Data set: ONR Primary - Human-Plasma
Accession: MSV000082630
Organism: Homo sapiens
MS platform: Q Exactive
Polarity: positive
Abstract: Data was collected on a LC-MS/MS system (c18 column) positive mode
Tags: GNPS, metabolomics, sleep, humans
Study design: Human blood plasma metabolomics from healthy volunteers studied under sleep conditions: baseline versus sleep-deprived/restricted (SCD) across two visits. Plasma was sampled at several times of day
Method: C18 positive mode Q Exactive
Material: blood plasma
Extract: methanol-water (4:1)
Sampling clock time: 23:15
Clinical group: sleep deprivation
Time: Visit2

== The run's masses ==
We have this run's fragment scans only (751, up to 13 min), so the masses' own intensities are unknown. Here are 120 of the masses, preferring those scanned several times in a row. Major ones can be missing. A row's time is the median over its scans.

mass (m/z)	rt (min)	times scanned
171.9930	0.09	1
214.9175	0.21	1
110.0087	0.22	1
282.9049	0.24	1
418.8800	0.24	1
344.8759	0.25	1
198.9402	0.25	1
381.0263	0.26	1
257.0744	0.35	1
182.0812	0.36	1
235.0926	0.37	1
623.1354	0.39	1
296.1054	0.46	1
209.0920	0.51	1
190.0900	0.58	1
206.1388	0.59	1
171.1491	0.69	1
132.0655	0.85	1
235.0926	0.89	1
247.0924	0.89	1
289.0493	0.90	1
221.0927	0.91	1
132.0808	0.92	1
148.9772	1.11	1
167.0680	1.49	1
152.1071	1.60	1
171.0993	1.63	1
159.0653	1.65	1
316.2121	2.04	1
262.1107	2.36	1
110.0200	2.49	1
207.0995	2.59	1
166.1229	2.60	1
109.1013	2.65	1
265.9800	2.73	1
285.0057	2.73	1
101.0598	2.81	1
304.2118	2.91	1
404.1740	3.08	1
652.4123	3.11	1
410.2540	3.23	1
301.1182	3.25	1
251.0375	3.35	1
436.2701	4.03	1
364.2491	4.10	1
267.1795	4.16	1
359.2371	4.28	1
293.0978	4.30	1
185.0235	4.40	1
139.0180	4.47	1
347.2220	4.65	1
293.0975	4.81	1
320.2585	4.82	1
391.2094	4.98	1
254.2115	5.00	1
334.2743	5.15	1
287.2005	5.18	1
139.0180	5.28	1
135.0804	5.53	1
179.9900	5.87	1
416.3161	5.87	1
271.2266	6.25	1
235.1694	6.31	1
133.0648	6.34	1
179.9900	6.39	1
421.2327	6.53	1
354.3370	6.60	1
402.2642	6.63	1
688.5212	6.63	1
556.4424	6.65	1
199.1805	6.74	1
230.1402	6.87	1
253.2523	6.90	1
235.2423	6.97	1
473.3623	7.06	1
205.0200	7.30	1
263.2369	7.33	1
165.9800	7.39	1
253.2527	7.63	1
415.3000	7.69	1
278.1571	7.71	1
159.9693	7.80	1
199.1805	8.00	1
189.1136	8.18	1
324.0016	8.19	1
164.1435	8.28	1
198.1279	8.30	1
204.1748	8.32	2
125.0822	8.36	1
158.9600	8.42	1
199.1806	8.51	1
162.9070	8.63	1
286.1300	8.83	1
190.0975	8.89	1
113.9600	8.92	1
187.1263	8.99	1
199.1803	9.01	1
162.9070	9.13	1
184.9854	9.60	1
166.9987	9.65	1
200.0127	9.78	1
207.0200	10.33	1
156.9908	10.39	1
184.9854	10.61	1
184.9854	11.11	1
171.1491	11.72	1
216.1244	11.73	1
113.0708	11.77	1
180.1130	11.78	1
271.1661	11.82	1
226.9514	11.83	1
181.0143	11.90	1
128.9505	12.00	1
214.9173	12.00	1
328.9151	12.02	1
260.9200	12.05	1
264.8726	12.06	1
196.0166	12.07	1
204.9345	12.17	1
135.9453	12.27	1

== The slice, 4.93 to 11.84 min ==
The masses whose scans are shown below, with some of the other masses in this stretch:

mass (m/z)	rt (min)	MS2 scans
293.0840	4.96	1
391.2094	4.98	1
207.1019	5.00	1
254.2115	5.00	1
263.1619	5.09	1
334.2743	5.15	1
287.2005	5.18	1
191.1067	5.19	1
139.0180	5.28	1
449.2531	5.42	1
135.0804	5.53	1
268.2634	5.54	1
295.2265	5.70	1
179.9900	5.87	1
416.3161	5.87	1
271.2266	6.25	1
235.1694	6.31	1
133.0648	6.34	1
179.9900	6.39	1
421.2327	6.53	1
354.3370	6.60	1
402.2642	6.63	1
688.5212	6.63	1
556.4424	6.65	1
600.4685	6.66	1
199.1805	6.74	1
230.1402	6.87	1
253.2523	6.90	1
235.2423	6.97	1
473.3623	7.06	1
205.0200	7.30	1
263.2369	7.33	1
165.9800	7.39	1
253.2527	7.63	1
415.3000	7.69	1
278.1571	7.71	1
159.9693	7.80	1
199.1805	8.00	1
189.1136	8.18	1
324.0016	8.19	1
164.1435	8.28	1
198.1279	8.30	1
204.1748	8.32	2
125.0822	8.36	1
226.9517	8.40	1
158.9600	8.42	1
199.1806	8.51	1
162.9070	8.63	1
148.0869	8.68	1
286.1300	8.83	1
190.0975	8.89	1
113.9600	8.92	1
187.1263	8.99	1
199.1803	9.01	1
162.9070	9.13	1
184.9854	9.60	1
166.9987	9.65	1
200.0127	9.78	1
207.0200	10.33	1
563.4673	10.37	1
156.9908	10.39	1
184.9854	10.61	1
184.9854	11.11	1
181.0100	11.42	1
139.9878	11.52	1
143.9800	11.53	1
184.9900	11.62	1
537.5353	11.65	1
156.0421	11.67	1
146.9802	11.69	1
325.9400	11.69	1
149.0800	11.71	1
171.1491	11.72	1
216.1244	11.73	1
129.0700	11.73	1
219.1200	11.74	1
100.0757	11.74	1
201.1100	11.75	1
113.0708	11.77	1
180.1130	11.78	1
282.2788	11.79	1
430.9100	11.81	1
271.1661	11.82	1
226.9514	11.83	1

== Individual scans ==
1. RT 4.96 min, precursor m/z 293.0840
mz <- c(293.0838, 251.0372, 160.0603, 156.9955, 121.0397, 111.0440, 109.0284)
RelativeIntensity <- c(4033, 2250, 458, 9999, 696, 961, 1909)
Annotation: 4-((4-Isopropoxyphenyl)sulfonyl)phenol, CC(C)Oc1ccc(S(=O)(=O)c2ccc(O)cc2)cc1; C15H16O4S, [M+H]+. No standard was run. Class: Benzene and substituted derivatives.
Candidates for C15H16O4S [M+H]+, with the chance of each:
4-((4-Isopropoxyphenyl)sulfonyl)phenol, CC(C)Oc1ccc(S(=O)(=O)c2ccc(O)cc2)cc1, p=0.91
not listed, p=0.09
Peaks:
109.0284: C6H5O2+
111.0440: C6H7O2+
156.9955: C6H5O3S+ (*S(=O)(=O)c1ccc(O)cc1)
251.0372: C12H11O4S+ (loss of C3H6)
293.0838: C15H17O4S+ (precursor)

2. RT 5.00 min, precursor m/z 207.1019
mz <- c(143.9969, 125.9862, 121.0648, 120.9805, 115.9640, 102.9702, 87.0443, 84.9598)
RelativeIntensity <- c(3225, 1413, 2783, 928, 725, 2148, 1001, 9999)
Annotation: Reads as calcium adduct ion (CaC6H19N2O3+).

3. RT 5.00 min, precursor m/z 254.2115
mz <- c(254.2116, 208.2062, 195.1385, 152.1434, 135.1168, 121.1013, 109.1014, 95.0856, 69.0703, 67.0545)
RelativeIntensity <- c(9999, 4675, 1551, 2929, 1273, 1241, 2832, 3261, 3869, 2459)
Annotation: Composition C15H28NO2+; not identified further.
Peaks:
67.0545: C5H7+
69.0703: C5H9+
95.0856: C7H11+
109.1014: C8H13+
121.1013: C9H13+
135.1168: C10H15+
152.1434: C10H18N+
195.1385: C12H19O2+ (loss of C3H9N)
208.2062: C14H26N+ (loss of CH2O2)
254.2116: C15H28NO2+ (precursor)

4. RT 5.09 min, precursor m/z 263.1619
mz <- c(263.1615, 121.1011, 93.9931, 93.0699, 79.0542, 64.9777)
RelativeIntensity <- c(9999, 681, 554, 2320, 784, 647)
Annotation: Composition C14H24NaO3+; not identified further. Another ion of the same compound would help confirm this.
Peaks:
79.0542: C6H7+
93.0699: C7H9+
121.1011: C9H13+
263.1615: C14H24NaO3+ (precursor)

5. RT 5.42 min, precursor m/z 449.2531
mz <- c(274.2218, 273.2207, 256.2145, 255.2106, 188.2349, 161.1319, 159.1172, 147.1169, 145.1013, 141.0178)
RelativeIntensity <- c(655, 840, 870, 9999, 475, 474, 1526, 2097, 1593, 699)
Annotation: Composition C25H37O7+; not identified further. Class: Steroids and steroid derivatives.
Peaks:
141.0178: C6H5O4+
145.1013: C11H13+
147.1169: C11H15+
159.1172: C12H15+
161.1319: C12H17+
255.2106: C19H27+
273.2207: C19H29O+

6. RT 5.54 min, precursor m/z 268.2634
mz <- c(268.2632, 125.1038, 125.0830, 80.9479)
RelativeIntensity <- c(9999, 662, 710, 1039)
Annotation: Composition C17H34NO+; not identified further. This scan alone may not settle the call.

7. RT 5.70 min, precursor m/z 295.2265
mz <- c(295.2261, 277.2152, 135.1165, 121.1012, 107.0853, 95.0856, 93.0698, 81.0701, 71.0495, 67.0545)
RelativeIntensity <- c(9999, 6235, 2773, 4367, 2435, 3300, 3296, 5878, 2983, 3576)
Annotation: Composition C18H31O3+; not identified further. Class: Fatty Acyls.
Peaks:
67.0545: C5H7+
71.0495: C4H7O+
81.0701: C6H9+
93.0698: C7H9+
95.0856: C7H11+
107.0853: C8H11+
121.1012: C9H13+
135.1165: C10H15+
295.2261: C18H31O3+ (precursor)

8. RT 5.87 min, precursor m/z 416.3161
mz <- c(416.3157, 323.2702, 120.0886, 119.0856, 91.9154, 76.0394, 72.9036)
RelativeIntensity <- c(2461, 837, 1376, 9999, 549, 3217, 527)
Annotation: Likely Glycolithocholic acid, CC(CCC(=O)NCC(=O)O)C1CCC2C3CCC4CC(O)CCC4(C)C3CCC12C (C26H43NO4, [M+H-H2O]+). Class: Steroids and steroid derivatives.
Candidates for C26H43NO4 [M+H-H2O]+, with the chance of each:
Glycolithocholic acid, CC(CCC(=O)NCC(=O)O)C1CCC2C3CCC4CC(O)CCC4(C)C3CCC12C, p=0.81
not listed, p=0.19
Peaks:
76.0394: C2H6NO2+
119.0856: C9H11+
416.3157: C26H42NO3+ (precursor)

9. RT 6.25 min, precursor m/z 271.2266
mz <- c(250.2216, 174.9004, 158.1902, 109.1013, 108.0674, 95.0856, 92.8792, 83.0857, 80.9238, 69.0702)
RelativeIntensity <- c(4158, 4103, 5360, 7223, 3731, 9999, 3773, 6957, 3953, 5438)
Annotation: Best ion formula, uncertain: C16H31O3+.
Candidates for C16H30O3 [M+H]+, with the chance of each:
Malyngolide, CCCCCCCCCC1(CO)CCC(C)C(=O)O1, p=0.39
6-hydroxy-2,6,10-trimethyltridec-9-enoic acid, CCCC(C)=CCCC(C)(O)CCCC(C)C(=O)O, p=0.04
not listed, p=0.57
Peaks:
69.0702: C5H9+
83.0857: C6H11+
95.0856: C7H11+
109.1013: C8H13+

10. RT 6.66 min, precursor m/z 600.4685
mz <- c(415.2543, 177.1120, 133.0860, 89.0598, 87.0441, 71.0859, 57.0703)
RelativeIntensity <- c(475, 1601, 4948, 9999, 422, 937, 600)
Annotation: Likely Polidocanol, CCCCCCCCCCCCOCCOCCOCCOCCOCCOCCOCCOCCOCCO or a close isomer (C30H62O10, [M+NH4]+). Class: Organooxygen compounds.
Peaks:
57.0703: C4H9+
71.0859: C5H11+
87.0441: C4H7O2+
89.0598: C4H9O2+
133.0860: C6H13O3+
177.1120: C8H17O4+
415.2543: C18H39O10+

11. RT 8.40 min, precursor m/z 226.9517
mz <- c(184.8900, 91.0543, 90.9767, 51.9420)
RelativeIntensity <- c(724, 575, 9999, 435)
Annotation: Reads as salt cluster ion.

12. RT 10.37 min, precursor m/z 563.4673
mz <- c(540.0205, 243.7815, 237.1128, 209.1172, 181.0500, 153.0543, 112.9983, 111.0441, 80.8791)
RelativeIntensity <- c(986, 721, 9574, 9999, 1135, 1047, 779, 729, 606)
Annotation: C35H63O5+; most likely C35H62O5 as [M+H]+. No structure assigned.
Peaks:
111.0441: C6H7O2+
153.0543: C8H9O3+
181.0500: C9H9O4+
209.1172: C12H17O3+
237.1128: C13H17O4+

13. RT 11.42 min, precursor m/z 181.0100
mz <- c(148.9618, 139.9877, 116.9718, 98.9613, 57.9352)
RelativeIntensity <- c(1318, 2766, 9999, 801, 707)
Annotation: Reads as inorganic or metal-containing ion.

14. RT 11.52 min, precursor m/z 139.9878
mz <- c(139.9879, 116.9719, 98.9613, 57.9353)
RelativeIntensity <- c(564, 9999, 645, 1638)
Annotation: Reads as inorganic or metal-containing ion.

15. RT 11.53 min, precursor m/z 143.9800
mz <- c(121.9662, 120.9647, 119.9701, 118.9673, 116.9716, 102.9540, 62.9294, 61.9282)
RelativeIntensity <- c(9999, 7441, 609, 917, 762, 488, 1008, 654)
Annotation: Reads as inorganic or metal-containing ion.

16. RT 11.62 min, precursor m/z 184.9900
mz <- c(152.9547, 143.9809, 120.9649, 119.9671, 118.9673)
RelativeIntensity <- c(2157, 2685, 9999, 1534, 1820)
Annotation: Reads as inorganic or metal-containing ion.

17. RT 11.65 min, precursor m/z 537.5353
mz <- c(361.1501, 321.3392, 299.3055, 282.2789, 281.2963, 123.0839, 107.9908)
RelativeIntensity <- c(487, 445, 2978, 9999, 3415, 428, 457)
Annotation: Likely N-[2-(hexadecanoylamino)ethyl]hexadecanamide, CCCCCCCCCCCCCCCC(=O)NCCNC(=O)CCCCCCCCCCCCCCC or a close isomer (C34H68N2O2, [M+H]+). Class: Fatty Acyls.
Peaks:
282.2789: C18H36NO+
299.3055: C18H39N2O+

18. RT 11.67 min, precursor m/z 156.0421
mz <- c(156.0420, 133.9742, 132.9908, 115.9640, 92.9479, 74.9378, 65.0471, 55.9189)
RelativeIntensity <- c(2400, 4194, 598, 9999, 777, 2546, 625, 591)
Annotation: Reads as inorganic or metal-containing ion.

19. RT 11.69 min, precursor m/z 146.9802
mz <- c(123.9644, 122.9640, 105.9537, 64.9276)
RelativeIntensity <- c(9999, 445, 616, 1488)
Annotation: Reads as inorganic or metal-containing ion.

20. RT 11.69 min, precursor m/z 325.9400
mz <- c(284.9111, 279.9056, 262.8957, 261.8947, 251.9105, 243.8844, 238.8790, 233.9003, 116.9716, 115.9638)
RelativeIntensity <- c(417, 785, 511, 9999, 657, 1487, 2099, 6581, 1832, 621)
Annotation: Reads as inorganic or metal-containing ion.

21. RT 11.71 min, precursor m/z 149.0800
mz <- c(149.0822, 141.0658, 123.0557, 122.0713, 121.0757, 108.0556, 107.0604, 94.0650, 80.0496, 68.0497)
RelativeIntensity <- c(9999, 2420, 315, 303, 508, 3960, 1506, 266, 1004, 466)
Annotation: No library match. Formula: undetermined. Fragments with one fitting formula: 121.0757 C7H9N2+, 80.0496 C5H6N+, 68.0497 C4H6N+.

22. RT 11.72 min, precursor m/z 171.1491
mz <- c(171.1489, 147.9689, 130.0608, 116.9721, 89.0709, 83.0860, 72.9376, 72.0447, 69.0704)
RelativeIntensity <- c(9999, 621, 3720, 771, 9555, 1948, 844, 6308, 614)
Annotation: [M+H]+ of C9H18N2O; best candidate, uncertain: 3-Cyclohexyl-1,1-dimethylurea, CN(C)C(=O)NC1CCCCC1.
Candidates for C9H18N2O [M+H]+, with the chance of each:
3-Cyclohexyl-1,1-dimethylurea, CN(C)C(=O)NC1CCCCC1, p=0.52
not listed, p=0.48
Peaks:
69.0704: C5H9+
72.0447: C3H6NO+ (loss of C6H13N)
83.0860: C6H11+ (loss of C3H8N2O)
89.0709: C3H9N2O+ (loss of C6H10)
171.1489: C9H19N2O+ (precursor)

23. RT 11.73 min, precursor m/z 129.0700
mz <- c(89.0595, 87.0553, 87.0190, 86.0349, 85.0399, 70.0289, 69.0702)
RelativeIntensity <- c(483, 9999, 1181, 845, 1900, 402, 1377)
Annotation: Best ion formula, uncertain: C10H9+. The call may need more than this one scan. Much of the strong signal is not assigned to this ion.

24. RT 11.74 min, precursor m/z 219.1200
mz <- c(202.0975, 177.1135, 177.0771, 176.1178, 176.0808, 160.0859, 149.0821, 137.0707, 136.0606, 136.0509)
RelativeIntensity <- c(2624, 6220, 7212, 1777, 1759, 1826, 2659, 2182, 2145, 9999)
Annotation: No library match. Formula: undetermined. Fragments with one fitting formula: 137.0707 C7H9N2O+.

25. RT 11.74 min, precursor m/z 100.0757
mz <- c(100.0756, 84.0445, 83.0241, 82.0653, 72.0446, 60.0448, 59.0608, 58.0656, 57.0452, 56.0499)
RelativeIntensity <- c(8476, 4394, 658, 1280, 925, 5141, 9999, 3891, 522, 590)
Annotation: C5H10NO+; most likely C5H9NO as [M+H]+. No structure assigned.
Candidates for C5H9NO [M+H]+, with the chance of each:
N-[(Z)-prop-1-enyl]acetamide, CC=CNC(C)=O, p=0.07
N-prop-1-en-2-ylacetamide, C=C(C)NC(C)=O, p=0.05
not listed, p=0.88
Peaks:
56.0499: C3H6N+ (loss of C2H4O)
58.0656: C3H8N+ (loss of C2H2O)
60.0448: C2H6NO+ (loss of C3H4)
72.0446: C3H6NO+ (loss of C2H4)
82.0653: C5H8N+ (loss of H2O)
84.0445: C4H6NO+ (loss of CH4)
100.0756: C5H10NO+ (precursor)

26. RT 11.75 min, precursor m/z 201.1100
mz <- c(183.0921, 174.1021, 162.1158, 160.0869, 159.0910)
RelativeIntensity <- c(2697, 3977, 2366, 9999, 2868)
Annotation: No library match. Formula: undetermined.

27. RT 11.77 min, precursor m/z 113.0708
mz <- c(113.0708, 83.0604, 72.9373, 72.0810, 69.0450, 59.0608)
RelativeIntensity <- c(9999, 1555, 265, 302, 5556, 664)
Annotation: [M+H]+ of C5H8N2O; best candidate, uncertain: OCCn1ccnc1. Class: Azoles.
Candidates for C5H8N2O [M+H]+, with the chance of each:
OCCn1ccnc1, p=0.57
not listed, p=0.43
Peaks:
59.0608: C2H7N2+ (loss of C3H2O)
69.0450: C3H5N2+ (loss of C2H4O)
83.0604: C4H7N2+ (loss of CH2O)
113.0708: C5H9N2O+ (precursor)

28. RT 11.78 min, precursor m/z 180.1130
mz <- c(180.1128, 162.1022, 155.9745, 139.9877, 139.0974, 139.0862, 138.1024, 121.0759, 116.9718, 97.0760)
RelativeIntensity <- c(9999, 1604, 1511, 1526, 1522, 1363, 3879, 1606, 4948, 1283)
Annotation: Composition C9H14N3O+; not identified further.
Peaks:
97.0760: C5H9N2+ (loss of C4H5NO)
121.0759: C7H9N2+ (loss of C2H5NO)
138.1024: C7H12N3+ (loss of C2H2O)
139.0862: C7H11N2O+ (loss of C2H3N)
162.1022: C9H12N3+ (loss of H2O)
180.1128: C9H14N3O+ (precursor)

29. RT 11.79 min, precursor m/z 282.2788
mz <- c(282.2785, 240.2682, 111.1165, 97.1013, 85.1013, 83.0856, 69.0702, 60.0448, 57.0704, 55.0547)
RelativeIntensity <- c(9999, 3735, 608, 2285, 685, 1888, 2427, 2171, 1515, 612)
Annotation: Composition C18H36NO+; not identified further.
Candidates, with the chance of each:
N-[(E)-hexadec-2-enyl]acetamide, CCCCCCCCCCCCCC=CCNC(C)=O as [M+H]+, p=0.44
N-[(2S,3R)-3-hydroxyhexadecan-2-yl]acetamide, CCCCCCCCCCCCCC(O)C(C)NC(C)=O as [M+H-H2O]+, p=0.08
not listed, p=0.48
Peaks:
55.0547: C4H7+
57.0704: C4H9+
60.0448: C2H6NO+
69.0702: C5H9+
83.0856: C6H11+
85.1013: C6H13+
97.1013: C7H13+
111.1165: C8H15+
240.2682: C16H34N+ (loss of C2H2O)
282.2785: C18H36NO+ (precursor)

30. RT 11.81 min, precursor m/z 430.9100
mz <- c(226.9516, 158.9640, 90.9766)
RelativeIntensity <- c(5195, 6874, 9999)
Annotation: Reads as salt cluster ion.

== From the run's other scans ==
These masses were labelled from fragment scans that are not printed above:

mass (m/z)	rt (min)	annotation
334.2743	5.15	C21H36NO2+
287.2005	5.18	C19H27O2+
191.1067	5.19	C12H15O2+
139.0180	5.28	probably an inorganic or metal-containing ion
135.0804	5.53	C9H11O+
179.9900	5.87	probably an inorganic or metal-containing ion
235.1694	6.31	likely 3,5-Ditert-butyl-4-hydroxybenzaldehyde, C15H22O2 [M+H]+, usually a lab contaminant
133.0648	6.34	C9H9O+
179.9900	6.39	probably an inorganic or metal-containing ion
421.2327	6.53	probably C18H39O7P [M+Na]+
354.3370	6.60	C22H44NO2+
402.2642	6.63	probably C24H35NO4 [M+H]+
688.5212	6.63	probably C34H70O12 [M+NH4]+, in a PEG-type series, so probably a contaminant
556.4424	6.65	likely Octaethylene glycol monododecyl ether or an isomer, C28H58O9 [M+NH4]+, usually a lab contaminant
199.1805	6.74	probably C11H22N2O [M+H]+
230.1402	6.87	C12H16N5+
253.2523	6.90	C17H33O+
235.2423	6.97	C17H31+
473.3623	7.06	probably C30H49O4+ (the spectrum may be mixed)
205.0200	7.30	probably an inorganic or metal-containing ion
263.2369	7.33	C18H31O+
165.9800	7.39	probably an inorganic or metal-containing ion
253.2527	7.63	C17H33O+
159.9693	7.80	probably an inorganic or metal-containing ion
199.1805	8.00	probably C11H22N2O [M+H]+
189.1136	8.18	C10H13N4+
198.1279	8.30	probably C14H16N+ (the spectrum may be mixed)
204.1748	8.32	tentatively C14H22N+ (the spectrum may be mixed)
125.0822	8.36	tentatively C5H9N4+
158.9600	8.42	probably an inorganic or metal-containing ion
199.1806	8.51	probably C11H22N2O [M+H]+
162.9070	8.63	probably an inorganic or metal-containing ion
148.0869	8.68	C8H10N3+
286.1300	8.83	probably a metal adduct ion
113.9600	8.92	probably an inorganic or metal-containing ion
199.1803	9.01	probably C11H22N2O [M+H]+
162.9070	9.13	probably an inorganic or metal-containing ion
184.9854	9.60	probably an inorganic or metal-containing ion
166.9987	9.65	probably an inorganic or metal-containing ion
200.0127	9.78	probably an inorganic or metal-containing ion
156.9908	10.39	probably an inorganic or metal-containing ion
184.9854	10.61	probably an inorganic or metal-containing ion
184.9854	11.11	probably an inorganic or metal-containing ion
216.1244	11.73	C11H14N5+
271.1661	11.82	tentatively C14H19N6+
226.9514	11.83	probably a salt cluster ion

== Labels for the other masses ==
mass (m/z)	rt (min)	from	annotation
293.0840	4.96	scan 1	4-((4-Isopropoxyphenyl)sulfonyl)phenol, C15H16O4S [M+H]+, usually a lab contaminant
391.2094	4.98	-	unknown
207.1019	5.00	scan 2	probably a calcium adduct ion
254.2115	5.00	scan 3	C15H28NO2+
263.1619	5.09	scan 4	probably C14H24NaO3+
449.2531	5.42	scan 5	C25H37O7+
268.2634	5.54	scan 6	probably C17H34NO+
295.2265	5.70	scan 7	C18H31O3+
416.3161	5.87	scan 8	likely Glycolithocholic acid, C26H43NO4 [M+H-H2O]+
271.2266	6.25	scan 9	tentatively C16H31O3+
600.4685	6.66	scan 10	likely Polidocanol or an isomer, C30H62O10 [M+NH4]+, usually a lab contaminant
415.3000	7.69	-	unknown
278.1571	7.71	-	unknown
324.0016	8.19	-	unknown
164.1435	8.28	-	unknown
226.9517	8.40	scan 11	probably a salt cluster ion
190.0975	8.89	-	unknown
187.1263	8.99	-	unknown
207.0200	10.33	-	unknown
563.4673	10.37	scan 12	probably C35H62O5 [M+H]+
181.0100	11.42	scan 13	probably an inorganic or metal-containing ion
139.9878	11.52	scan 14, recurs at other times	probably an inorganic or metal-containing ion (perhaps background, or a peak's tail)
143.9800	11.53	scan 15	probably an inorganic or metal-containing ion
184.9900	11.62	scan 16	probably an inorganic or metal-containing ion
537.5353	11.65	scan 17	likely N-[2-(hexadecanoylamino)ethyl]hexadecanamide or an isomer, C34H68N2O2 [M+H]+, usually a lab contaminant
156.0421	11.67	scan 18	probably an inorganic or metal-containing ion
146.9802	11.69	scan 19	probably an inorganic or metal-containing ion
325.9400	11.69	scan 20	probably an inorganic or metal-containing ion
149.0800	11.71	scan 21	unknown
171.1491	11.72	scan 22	tentatively 3-Cyclohexyl-1,1-dimethylurea, C9H18N2O [M+H]+
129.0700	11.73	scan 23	tentatively C10H9+ (the spectrum may be mixed)
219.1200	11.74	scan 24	unknown
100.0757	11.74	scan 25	probably C5H9NO [M+H]+
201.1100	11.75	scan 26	unknown
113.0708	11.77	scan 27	tentatively OCCn1ccnc1, C5H8N2O [M+H]+
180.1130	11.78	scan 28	C9H14N3O+
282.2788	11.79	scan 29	C18H36NO+
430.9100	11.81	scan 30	probably a salt cluster ion